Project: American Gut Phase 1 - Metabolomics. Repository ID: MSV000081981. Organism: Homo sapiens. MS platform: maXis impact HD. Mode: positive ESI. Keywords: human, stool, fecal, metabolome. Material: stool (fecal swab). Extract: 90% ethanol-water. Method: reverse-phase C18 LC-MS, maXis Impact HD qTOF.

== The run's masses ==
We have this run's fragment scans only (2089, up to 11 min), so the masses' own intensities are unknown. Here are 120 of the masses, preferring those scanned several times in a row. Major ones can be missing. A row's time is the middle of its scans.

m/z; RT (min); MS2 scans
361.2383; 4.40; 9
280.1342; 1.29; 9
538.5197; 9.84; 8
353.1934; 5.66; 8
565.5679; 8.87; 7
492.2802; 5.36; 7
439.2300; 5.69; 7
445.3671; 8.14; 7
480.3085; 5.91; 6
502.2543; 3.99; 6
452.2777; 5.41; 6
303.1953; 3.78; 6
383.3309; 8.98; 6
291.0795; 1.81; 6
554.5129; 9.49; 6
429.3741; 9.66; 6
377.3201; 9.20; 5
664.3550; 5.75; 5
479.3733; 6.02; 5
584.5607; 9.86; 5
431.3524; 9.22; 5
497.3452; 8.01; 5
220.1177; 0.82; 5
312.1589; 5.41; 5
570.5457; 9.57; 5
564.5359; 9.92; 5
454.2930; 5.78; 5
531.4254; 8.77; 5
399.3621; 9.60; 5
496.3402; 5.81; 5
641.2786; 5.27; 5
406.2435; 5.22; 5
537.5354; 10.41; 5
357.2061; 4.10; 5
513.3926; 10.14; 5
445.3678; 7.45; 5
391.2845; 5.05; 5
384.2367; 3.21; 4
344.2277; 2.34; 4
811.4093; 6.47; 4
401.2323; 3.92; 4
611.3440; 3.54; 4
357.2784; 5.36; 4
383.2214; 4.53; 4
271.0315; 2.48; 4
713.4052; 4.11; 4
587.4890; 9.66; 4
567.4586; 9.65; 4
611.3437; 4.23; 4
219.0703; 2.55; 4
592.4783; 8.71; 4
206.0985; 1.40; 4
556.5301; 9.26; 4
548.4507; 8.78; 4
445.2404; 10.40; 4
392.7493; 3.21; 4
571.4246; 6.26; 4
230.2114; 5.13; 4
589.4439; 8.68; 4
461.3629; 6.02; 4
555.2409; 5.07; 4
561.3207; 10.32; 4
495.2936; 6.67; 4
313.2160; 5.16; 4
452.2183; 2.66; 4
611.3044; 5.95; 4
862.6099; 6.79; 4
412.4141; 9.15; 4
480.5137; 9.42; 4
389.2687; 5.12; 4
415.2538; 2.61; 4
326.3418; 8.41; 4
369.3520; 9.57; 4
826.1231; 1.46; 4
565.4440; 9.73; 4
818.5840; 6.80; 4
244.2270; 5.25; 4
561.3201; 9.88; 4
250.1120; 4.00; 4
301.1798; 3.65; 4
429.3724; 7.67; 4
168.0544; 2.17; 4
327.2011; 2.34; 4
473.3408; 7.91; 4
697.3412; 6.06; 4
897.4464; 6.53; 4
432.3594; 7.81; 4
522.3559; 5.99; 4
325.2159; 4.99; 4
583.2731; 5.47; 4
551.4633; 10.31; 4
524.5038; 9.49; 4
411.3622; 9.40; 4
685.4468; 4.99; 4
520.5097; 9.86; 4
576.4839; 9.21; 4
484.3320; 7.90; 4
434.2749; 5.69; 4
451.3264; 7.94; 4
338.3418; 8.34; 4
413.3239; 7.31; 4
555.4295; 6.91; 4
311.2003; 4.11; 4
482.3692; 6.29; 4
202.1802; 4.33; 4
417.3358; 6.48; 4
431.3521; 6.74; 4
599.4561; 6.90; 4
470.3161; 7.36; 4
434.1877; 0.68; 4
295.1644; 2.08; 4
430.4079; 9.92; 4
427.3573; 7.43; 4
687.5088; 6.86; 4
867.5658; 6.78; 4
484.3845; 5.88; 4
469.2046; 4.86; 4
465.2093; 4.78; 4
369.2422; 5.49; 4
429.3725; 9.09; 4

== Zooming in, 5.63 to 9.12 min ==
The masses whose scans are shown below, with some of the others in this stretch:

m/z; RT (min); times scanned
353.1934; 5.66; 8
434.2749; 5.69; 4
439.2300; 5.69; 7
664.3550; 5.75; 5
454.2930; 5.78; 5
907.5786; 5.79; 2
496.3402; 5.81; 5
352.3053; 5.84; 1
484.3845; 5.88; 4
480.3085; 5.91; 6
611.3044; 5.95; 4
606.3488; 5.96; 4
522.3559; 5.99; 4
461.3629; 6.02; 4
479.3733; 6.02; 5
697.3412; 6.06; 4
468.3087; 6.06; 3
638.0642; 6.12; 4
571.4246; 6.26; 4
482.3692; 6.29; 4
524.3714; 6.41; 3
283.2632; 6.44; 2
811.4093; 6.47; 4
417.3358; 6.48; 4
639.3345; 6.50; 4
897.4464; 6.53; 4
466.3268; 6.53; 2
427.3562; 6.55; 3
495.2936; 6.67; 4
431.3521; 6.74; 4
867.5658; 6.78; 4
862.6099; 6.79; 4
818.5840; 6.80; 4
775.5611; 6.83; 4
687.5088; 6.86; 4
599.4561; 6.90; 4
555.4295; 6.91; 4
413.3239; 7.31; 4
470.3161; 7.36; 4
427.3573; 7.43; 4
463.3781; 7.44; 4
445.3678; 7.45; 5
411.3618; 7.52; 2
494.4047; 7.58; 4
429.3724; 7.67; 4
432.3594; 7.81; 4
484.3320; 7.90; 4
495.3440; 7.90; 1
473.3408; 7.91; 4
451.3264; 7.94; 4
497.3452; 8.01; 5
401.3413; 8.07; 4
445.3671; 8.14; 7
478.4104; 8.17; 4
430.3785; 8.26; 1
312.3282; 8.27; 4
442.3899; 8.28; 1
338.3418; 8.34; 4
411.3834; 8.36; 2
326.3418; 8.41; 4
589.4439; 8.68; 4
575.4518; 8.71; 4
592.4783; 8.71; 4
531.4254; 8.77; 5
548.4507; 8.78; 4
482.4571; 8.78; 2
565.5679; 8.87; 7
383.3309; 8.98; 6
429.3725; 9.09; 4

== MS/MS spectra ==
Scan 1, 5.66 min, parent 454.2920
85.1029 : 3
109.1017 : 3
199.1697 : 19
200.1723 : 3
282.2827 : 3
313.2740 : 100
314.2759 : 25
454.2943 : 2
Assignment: lysophosphatidylethanolamine; LPE 16:0; C21H44NO7P; [M+H]+.
Annotated peaks:
199.1697 C12H23O2+
313.2740 C19H37O3+
454.2943 C21H45NO7P+ precursor

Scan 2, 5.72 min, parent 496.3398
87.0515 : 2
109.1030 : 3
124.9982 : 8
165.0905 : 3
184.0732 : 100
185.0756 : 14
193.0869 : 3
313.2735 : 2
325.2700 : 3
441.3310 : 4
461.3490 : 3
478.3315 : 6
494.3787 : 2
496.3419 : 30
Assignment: Composition C24H51NO7P+; not identified further. (p = 1.00). Class: Glycerophospholipids.
Annotated peaks:
184.0732 C5H15NO4P+
441.3310 C22H50O6P+ (C2HNO lost)
496.3419 C24H51NO7P+ precursor

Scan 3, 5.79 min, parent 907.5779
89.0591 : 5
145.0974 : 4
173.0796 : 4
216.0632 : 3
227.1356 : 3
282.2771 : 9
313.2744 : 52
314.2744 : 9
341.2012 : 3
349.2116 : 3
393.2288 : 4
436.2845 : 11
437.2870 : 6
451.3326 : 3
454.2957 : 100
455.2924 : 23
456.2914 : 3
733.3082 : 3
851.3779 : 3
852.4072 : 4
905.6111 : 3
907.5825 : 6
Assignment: Comes out with scan 1, and the two masses fit one molecule, C21H44NO7P, as [M+H]+ there and [2M+H]+ here. So this ion is probably C42H89N2O14P2+.
Annotated peaks:
89.0591 C4H9O2+
282.2771 C18H36NO+
436.2845 C28H38NO3+
454.2957 C28H40NO4+
907.5825 C42H89N2O14P2+ precursor

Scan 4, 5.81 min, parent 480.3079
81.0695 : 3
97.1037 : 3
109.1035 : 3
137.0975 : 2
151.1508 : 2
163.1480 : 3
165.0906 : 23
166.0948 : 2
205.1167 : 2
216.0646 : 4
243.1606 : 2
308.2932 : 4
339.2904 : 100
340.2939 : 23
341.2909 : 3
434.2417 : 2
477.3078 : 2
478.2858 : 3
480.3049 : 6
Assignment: Lipid: LPE 18:1 (C23H46NO7P, [M+H]+).
Annotated peaks:
165.0906 C10H13O2+
339.2904 C21H39O3+
480.3049 C23H47NO7P+ precursor

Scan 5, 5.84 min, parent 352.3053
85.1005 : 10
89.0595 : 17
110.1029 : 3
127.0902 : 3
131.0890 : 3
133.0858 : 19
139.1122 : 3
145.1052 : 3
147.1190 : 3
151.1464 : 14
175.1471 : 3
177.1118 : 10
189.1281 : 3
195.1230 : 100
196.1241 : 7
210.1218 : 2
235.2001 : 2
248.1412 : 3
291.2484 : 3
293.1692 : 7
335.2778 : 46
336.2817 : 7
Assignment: C18H42NO5+; most likely C18H38O5 as [M+NH4]+. No structure assigned. (p = 0.96). Class: Organooxygen compounds.
Chance of each structure for C18H38O5 [M+NH4]+:
2-[2-[2-(2-decoxyethoxy)ethoxy]ethoxy]ethanol, CCCCCCCCCCOCCOCCOCCOCCO, p=0.49
2-[2-[2-[2-(2-methylnonoxy)ethoxy]ethoxy]ethoxy]ethanol, CCCCCCCC(C)COCCOCCOCCOCCO, p=0.06
2-[2-[2-[2-(8-methylnonoxy)ethoxy]ethoxy]ethoxy]ethanol, CC(C)CCCCCCCOCCOCCOCCOCCO, p=0.06
2-[2-[2-[2-(2-propylheptoxy)ethoxy]ethoxy]ethoxy]ethanol, CCCCCC(CCC)COCCOCCOCCOCCO, p=0.04
something else, p=0.35
Annotated peaks:
85.1005 C6H13+
195.1230 C8H19O5+
335.2778 C18H39O5+ (NH3 lost)

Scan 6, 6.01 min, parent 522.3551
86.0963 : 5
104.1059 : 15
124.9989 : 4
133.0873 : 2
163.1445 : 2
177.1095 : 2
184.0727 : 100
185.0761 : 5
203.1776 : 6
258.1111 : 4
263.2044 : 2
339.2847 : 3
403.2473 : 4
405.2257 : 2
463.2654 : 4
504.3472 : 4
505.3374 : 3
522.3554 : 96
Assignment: LPC 18:1, C26H52NO7P, [M+H]+; lysophosphatidylcholine by its class-specific fragments.
Annotated peaks:
86.0963 C5H12N+
104.1059 C5H14NO+
124.9989 C2H6O4P+
184.0727 C5H15NO4P+
522.3554 C26H53NO7P+ precursor

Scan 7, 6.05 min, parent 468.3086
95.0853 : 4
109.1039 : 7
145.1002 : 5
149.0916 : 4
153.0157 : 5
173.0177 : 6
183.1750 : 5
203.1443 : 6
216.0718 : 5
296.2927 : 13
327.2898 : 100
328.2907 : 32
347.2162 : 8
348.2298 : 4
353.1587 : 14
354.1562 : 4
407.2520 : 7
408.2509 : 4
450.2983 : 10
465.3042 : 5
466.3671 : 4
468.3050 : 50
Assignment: [M+H]+ of LPE 17:0, C22H46NO7P (rule-based lipid annotation). The spectrum gives chain length, not branching or attachment site.
Annotated peaks:
95.0853 C7H11+
145.1002 C11H13+
183.1750 C12H23O+
296.2927 C19H38NO+
327.2898 C20H39O3+
450.2983 C22H45NO6P+ (H2O lost)
468.3050 C22H47NO7P+ precursor

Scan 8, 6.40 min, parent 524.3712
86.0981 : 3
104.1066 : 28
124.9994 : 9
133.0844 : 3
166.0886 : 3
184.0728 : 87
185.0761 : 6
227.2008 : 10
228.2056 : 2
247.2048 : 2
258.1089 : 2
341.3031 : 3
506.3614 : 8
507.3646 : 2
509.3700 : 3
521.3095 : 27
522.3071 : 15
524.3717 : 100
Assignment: LPC 18:0, C26H54NO7P, [M+H]+; lysophosphatidylcholine by its class-specific fragments.
Annotated peaks:
104.1066 C5H14NO+
124.9994 C2H6O4P+
184.0728 C5H15NO4P+
227.2008 C14H27O2+
506.3614 C26H53NO6P+ (H2O lost)
524.3717 C26H55NO7P+ precursor

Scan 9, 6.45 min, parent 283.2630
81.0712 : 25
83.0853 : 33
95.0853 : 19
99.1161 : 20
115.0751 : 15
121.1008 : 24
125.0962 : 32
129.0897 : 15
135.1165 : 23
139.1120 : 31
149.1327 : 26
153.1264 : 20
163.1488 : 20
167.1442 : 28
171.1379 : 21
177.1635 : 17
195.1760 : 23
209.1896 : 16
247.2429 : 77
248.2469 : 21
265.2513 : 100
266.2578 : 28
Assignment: Composition C18H35O2+; not identified further. (p = 1.00).
Annotated peaks:
83.0853 C6H11+
95.0853 C7H11+
99.1161 C7H15+
115.0751 C6H11O2+
121.1008 C9H13+
125.0962 C8H13O+
135.1165 C10H15+
139.1120 C9H15O+
149.1327 C11H17+
153.1264 C10H17O+
171.1379 C10H19O2+
209.1896 C14H25O+ (C4H10O lost)
247.2429 C18H31+ (2 H2O lost)
265.2513 C18H33O+ (H2O lost)

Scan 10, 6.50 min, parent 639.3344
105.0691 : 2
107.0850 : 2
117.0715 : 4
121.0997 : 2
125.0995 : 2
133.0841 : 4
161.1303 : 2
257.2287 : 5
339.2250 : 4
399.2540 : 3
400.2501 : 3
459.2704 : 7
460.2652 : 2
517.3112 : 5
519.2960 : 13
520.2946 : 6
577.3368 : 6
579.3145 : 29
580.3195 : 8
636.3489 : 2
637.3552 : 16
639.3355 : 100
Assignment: Ion formula probably C31H52NaO12+. This scan alone may not settle the call. (p = 0.78).
Annotated peaks:
105.0691 C8H9+
107.0850 C8H11+
459.2704 C25H40NaO6+
517.3112 C28H46NaO7+
519.2960 C29H43O8+
577.3368 C30H50NaO9+ (CH2O3 lost)
639.3355 C31H52NaO12+ precursor

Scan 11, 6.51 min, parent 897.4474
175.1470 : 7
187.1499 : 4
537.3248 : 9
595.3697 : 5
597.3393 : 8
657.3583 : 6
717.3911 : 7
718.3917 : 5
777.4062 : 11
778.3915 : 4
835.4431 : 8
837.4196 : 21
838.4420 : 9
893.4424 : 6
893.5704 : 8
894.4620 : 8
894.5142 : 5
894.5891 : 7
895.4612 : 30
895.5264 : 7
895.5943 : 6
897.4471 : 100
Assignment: Ion formula probably C43H70NaO18+. This scan alone may not settle the call. (p = 0.79).
Annotated peaks:
175.1470 C13H19+
595.3697 C29H55O12+
597.3393 C33H50NaO8+
657.3583 C35H54NaO10+
718.3917 C37H59NaO12+•
835.4431 C42H68NaO15+ (CH2O3 lost)
837.4196 C41H66NaO16+ (C2H4O2 lost)
897.4471 C43H70NaO18+ precursor

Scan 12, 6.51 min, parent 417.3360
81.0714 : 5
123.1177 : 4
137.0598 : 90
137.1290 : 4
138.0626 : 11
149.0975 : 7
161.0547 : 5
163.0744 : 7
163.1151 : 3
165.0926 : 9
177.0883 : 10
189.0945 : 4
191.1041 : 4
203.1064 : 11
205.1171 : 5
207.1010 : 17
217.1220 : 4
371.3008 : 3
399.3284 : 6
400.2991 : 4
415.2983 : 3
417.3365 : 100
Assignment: C27H45O3+; most likely C27H44O3 as [M+H]+. No structure assigned. This scan alone may not settle the call. (p = 0.73).
Annotated peaks:
137.0598 C8H9O2+
163.0744 C10H11O2+
203.1064 C13H15O2+
207.1010 C12H15O3+
217.1220 C14H17O2+
417.3365 C27H45O3+ precursor

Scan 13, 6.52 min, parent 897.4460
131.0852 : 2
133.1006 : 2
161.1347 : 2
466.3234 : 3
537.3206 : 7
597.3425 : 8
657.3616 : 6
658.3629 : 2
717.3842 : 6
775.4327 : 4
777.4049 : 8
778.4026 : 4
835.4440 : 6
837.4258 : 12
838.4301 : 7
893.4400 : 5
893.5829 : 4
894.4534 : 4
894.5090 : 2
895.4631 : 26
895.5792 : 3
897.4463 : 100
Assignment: Ion formula probably C43H70NaO18+. This scan alone may not settle the call. (p = 0.79).
Annotated peaks:
131.0852 C10H11+
133.1006 C10H13+
597.3425 C26H54NaO13+
835.4440 C42H68NaO15+ (CH2O3 lost)
897.4463 C43H70NaO18+ precursor

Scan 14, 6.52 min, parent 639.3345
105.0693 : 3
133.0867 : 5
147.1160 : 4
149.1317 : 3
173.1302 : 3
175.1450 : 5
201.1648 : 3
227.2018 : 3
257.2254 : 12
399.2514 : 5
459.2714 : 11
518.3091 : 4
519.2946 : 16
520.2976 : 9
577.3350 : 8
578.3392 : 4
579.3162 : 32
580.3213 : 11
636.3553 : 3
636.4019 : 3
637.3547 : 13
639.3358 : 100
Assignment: Ion formula probably C31H52NaO12+. This scan alone may not settle the call. (p = 0.81).
Annotated peaks:
105.0693 C8H9+
133.0867 C6H13O3+
147.1160 C11H15+
149.1317 C11H17+
257.2254 C19H29+
399.2514 C23H36NaO4+
459.2714 C25H40NaO6+
518.3091 C26H46O10+•
520.2976 C27H45NaO8+•
577.3350 C30H50NaO9+ (CH2O3 lost)
639.3358 C31H52NaO12+ precursor

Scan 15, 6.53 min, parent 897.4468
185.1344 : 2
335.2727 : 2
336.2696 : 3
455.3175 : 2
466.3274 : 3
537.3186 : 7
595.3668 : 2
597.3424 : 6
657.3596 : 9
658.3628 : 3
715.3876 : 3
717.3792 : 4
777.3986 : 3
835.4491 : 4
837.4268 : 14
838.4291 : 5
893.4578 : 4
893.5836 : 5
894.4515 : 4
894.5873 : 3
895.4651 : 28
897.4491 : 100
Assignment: Ion formula probably C43H70NaO18+. This scan alone may not settle the call.

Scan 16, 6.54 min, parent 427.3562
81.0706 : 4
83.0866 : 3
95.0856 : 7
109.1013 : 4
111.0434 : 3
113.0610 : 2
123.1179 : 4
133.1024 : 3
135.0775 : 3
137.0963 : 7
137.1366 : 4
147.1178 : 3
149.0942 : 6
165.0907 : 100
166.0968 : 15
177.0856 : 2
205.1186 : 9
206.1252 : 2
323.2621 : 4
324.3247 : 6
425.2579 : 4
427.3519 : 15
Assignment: C29H47O2+; most likely C29H46O2 as [M+H]+. No structure assigned. (p = 0.70). Class: Prenol lipids. This scan alone may not settle the call.
Annotated peaks:
95.0856 C7H11+
137.0963 C9H13O+
165.0907 C10H13O2+
427.3519 C29H47O2+ precursor

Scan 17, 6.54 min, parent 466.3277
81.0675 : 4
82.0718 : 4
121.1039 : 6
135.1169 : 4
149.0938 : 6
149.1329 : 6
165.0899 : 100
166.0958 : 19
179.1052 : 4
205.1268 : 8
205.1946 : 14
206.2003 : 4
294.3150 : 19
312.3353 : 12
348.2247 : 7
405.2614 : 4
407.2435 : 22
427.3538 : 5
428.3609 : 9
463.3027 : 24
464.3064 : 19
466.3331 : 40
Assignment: A weak lead: LPE O-18:1, C23H48NO6P, [M+H]+. This scan alone may not settle the call. (p = 0.69).
Annotated peaks:
149.1329 C11H17+
165.0899 C10H13O2+
205.1946 C15H25+
294.3150 C20H40N+
466.3331 C23H49NO6P+ precursor

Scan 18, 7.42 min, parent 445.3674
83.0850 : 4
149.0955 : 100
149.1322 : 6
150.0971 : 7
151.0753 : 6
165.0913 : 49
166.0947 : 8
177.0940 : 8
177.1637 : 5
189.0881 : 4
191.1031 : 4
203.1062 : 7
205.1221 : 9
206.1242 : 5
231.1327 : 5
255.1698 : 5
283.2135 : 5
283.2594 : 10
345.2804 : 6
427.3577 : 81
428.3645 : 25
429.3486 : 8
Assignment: Composition C29H49O3+; not identified further. (p = 0.97). Class: Prenol lipids.
Annotated peaks:
83.0850 C6H11+
149.0955 C10H13O+
149.1322 C11H17+
151.0753 C9H11O2+
165.0913 C10H13O2+
177.1637 C13H21+
203.1062 C13H15O2+
205.1221 C13H17O2+
427.3577 C29H47O2+ (H2O lost)
428.3645 C29H48O2+•

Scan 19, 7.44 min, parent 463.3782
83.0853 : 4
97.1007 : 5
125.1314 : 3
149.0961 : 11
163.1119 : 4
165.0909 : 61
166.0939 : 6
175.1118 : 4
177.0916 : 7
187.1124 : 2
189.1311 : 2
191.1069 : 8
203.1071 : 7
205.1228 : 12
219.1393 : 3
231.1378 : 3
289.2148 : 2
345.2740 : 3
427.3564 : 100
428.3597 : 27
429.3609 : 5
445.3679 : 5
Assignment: Tentatively Cc1c(C)c2c(c(C)c1O)CCC(C)(CCCC(C)CCCC(C)(O)CCCC(C)(C)O)O2 or a related isomer (C29H50O4, [M+H]+). (p = 0.51). Class: Prenol lipids.
Chance of each structure for C29H50O4 [M+H]+:
Cc1c(C)c2c(c(C)c1O)CCC(C)(CCCC(C)CCCC(C)(O)CCCC(C)(C)O)O2, p=0.37
CC1=C(C)C(=O)C(CCC(C)(O)CCCC(C)CCCC(C)CCCC(C)(C)O)=C(C)C1=O, p=0.10
Cc1c(C)c2c(c(C)c1O)CCC(C)(CCCC(C)CC(O)CC(C)CCCC(C)(C)O)O2, p=0.09
Cc1c(C)c2c(c(C)c1O)CC(O)C(C)(CCCC(C)CCCC(C)CCCC(C)CO)O2 (in silico), p=0.04
something else, p=0.40
Annotated peaks:
97.1007 C7H13+
149.0961 C10H13O+
165.0909 C10H13O2+
177.0916 C11H13O2+
191.1069 C12H15O2+
203.1071 C13H15O2+
205.1228 C13H17O2+
427.3564 C29H47O2+ (2 H2O lost)
445.3679 C29H49O3+ (H2O lost)

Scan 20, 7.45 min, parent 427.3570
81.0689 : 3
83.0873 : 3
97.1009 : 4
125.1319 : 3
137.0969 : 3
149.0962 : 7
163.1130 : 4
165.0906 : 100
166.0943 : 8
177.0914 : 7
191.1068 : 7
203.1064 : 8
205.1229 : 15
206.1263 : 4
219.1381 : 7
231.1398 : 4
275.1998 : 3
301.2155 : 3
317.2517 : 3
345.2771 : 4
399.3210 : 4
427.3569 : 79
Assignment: Comes out with scan 19, and the two masses fit one molecule, C29H50O4, as [M+H]+ there and [M+H-2H2O]+ here. The ion is then C29H47O2+.
Annotated peaks:
149.0962 C10H13O+
165.0906 C10H13O2+
177.0914 C11H13O2+
191.1068 C12H15O2+
203.1064 C13H15O2+
205.1229 C13H17O2+
219.1381 C14H19O2+
345.2771 C23H37O2+ (C6H10 lost)
427.3569 C29H47O2+ precursor

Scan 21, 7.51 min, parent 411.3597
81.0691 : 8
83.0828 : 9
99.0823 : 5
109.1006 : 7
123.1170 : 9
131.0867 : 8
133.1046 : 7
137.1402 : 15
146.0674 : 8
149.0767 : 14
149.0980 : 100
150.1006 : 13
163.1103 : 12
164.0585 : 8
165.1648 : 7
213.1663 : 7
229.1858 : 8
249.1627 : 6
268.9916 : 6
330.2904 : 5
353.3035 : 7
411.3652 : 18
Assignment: Ion formula probably C29H47O+. This scan alone may not settle the call. Much of the strong signal is not assigned to this ion.

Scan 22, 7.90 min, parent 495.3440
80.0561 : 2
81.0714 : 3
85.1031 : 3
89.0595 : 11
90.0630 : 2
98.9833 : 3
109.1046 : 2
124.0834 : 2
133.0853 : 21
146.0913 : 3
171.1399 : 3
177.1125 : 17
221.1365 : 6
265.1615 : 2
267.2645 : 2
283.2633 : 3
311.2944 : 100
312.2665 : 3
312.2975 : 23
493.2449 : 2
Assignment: Composition C30H48NaO4+; not identified further. This ion alone may not settle the call. (p = 0.96).
Annotated peaks:
311.2944 C20H39O2+

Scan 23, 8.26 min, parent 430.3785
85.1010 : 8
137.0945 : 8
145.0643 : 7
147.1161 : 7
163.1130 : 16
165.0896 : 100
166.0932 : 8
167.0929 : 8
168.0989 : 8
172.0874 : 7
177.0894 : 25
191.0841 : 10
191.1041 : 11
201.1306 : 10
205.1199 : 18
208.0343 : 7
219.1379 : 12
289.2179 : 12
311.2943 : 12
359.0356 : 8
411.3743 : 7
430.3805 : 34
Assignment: Ranked ion formulas (unconfirmed): C27H48N3O+, score 0.17. Low-mass fragments fit 147.1161 C11H15+, 85.1010 C6H13+.

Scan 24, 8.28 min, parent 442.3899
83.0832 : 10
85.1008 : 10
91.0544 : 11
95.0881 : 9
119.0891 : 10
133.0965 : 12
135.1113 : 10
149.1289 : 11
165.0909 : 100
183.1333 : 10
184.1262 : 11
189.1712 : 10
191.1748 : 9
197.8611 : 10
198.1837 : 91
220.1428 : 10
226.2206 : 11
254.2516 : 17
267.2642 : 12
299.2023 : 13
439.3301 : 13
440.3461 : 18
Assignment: Ion formula probably C26H52NO4+. (p = 0.58).
Annotated peaks:
85.1008 C6H13+
91.0544 C7H7+
165.0909 C10H13O2+
198.1837 C12H24NO+

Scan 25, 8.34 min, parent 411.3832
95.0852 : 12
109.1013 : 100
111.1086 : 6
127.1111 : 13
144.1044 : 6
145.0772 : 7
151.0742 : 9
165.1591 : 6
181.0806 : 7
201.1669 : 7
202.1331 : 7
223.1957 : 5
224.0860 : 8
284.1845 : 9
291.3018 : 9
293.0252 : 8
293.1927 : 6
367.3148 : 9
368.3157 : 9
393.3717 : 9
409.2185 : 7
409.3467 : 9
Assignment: Composition C26H51O3+; not identified further. (p = 0.99).
Annotated peaks:
95.0852 C7H11+
109.1013 C8H13+
127.1111 C8H15O+
393.3717 C26H49O2+ (H2O lost)

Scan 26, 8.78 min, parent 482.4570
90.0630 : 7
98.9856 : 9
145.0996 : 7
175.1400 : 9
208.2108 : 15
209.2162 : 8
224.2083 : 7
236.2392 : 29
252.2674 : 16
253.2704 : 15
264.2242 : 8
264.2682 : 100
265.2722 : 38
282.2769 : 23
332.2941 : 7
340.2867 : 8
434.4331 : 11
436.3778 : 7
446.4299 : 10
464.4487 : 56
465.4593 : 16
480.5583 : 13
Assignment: Level 3: Cer 18:1;O2/12:0 | C30H59NO3 | [M+H]+.
Annotated peaks:
252.2674 C17H34N+
264.2682 C18H34N+
282.2769 C18H36NO+
434.4331 C29H56NO+ (CH4O2 lost)

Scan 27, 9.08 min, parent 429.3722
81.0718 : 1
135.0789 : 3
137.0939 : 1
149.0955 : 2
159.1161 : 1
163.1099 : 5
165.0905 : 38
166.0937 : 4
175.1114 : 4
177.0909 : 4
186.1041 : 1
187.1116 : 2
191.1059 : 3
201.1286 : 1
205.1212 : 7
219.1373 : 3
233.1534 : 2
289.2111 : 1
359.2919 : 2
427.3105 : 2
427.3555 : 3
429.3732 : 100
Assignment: Composition C29H49O2+; not identified further. (p = 0.98). Class: Prenol lipids.
Annotated peaks:
149.0955 C10H13O+
165.0905 C10H13O2+
175.1114 C12H15O+
177.0909 C11H13O2+
187.1116 C13H15O+
191.1059 C12H15O2+
205.1212 C13H17O2+
219.1373 C14H19O2+
233.1534 C15H21O2+
359.2919 C24H39O2+ (C5H10 lost)
429.3732 C29H49O2+ precursor

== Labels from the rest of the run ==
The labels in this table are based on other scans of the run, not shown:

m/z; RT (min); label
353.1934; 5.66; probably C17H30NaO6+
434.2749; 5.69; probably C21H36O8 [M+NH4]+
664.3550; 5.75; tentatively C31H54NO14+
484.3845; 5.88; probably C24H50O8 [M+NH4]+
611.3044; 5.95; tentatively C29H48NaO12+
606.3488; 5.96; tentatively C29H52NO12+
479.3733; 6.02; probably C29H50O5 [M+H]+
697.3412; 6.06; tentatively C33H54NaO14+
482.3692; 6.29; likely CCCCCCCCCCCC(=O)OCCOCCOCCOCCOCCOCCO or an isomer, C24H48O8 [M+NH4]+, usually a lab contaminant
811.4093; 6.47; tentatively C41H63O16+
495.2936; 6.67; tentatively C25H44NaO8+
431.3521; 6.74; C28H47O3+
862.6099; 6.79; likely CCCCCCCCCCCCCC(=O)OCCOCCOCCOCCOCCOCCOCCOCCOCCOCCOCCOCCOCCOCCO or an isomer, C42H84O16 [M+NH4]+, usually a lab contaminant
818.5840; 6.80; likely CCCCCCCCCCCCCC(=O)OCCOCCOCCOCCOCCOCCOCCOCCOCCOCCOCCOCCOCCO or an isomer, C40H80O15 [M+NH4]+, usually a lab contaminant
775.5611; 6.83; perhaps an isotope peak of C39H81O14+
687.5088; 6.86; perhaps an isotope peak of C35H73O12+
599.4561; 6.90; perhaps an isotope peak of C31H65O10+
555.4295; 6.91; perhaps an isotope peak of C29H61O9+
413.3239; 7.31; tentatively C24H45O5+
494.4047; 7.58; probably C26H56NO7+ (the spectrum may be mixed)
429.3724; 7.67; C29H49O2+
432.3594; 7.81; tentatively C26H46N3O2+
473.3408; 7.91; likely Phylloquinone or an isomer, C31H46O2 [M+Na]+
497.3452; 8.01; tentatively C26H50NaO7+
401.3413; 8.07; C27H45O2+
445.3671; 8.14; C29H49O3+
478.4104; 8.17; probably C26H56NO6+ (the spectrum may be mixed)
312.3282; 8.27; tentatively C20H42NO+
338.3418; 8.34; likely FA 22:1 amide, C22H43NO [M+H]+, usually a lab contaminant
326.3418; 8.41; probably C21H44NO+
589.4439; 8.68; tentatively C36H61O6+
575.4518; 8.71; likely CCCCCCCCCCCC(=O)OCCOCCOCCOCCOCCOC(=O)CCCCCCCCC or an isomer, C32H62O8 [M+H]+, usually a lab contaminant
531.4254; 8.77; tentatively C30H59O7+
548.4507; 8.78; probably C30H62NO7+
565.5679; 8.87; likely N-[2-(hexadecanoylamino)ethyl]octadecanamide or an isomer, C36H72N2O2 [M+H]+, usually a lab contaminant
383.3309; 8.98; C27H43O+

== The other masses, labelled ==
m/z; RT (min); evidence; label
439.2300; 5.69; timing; probably [M+Na]+ of the molecule that gives 434.2749 (C21H36O8)
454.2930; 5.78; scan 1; LPE 16:0, C21H44NO7P [M+H]+
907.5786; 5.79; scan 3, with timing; probably [2M+H]+ of the molecule that gives 454.2930 (LPE 16:0)
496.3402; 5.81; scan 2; C24H51NO7P+
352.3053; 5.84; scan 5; probably C18H38O5 [M+NH4]+
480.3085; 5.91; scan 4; LPE 18:1, C23H46NO7P [M+H]+
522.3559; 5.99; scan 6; LPC 18:1, C26H52NO7P [M+H]+
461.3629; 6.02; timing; probably [M+H-H2O]+ of the molecule that gives 479.3733 (C29H50O5)
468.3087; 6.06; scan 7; LPE 17:0, C22H46NO7P [M+H]+
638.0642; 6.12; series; probably a PEG-type polymer or detergent, one of a series 44.026 Da apart in neutral mass
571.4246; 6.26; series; probably a PEG-type polymer or detergent, one of a series 44.026 Da apart in neutral mass
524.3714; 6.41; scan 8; LPC 18:0, C26H54NO7P [M+H]+
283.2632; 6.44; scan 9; C18H35O2+
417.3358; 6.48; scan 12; probably C27H44O3 [M+H]+
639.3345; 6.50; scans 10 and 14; tentatively C31H52NaO12+
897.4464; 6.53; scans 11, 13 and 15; tentatively C43H70NaO18+
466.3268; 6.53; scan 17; tentatively LPE O-18:1, C23H48NO6P [M+H]+
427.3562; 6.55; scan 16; probably C29H46O2 [M+H]+
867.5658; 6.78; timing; probably [M+Na]+ of the molecule that gives 862.6099 (C42H84O16), usually a lab contaminant
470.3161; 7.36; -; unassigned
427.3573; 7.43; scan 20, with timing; probably [M+H-2H2O]+ of the molecule that gives 463.3781 (C29H50O4)
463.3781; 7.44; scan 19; tentatively Cc1c(C)c2c(c(C)c1O)CCC(C)(CCCC(C)CCCC(C)(O)CCCC(C)(C)O)O2 or an isomer, C29H50O4 [M+H]+
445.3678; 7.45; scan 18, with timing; probably [M+H-H2O]+ of the molecule that gives 463.3781 (C29H50O4)
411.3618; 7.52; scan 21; tentatively C29H47O+ (the spectrum may be mixed)
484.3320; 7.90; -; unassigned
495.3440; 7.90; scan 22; probably C30H48NaO4+
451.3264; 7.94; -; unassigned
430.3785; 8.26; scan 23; unassigned
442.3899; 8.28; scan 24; tentatively C26H52NO4+
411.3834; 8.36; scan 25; C26H51O3+
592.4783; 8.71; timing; probably [M+NH4]+ of the molecule that gives 575.4518 (C32H62O8), usually a lab contaminant
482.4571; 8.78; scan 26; Cer 18:1;O2/12:0, C30H59NO3 [M+H]+
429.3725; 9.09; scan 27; C29H49O2+

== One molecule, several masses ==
- At 5.69 min, 2 masses probably come from one molecule, C21H36O8: 434.2749 [M+NH4]+ and 439.2300 [M+Na]+.
- At 5.78 min, 2 masses probably come from one molecule, LPE 16:0 (C21H44NO7P): 454.2930 [M+H]+ and 907.5786 [2M+H]+.
- At 6.02 min, 2 masses probably come from one molecule, C29H50O5: 479.3733 [M+H]+ and 461.3629 [M+H-H2O]+.
- At 6.79 min, 2 masses probably come from one molecule, likely CCCCCCCCCCCCCC(=O)OCCOCCOCCOCCOCCOCCOCCOCCOCCOCCOCCOCCOCCOCCO or an isomer (C42H84O16), usually a lab contaminant: 862.6099 [M+NH4]+ and 867.5658 [M+Na]+.
- At 7.44 min, 3 masses probably come from one molecule, tentatively Cc1c(C)c2c(c(C)c1O)CCC(C)(CCCC(C)CCCC(C)(O)CCCC(C)(C)O)O2 or an isomer (C29H50O4): 463.3781 [M+H]+, 445.3678 [M+H-H2O]+ and 427.3573 [M+H-2H2O]+.
- At 8.71 min, 2 masses probably come from one molecule, likely CCCCCCCCCCCC(=O)OCCOCCOCCOCCOCCOC(=O)CCCCCCCCC or an isomer (C32H62O8), usually a lab contaminant: 575.4518 [M+H]+ and 592.4783 [M+NH4]+.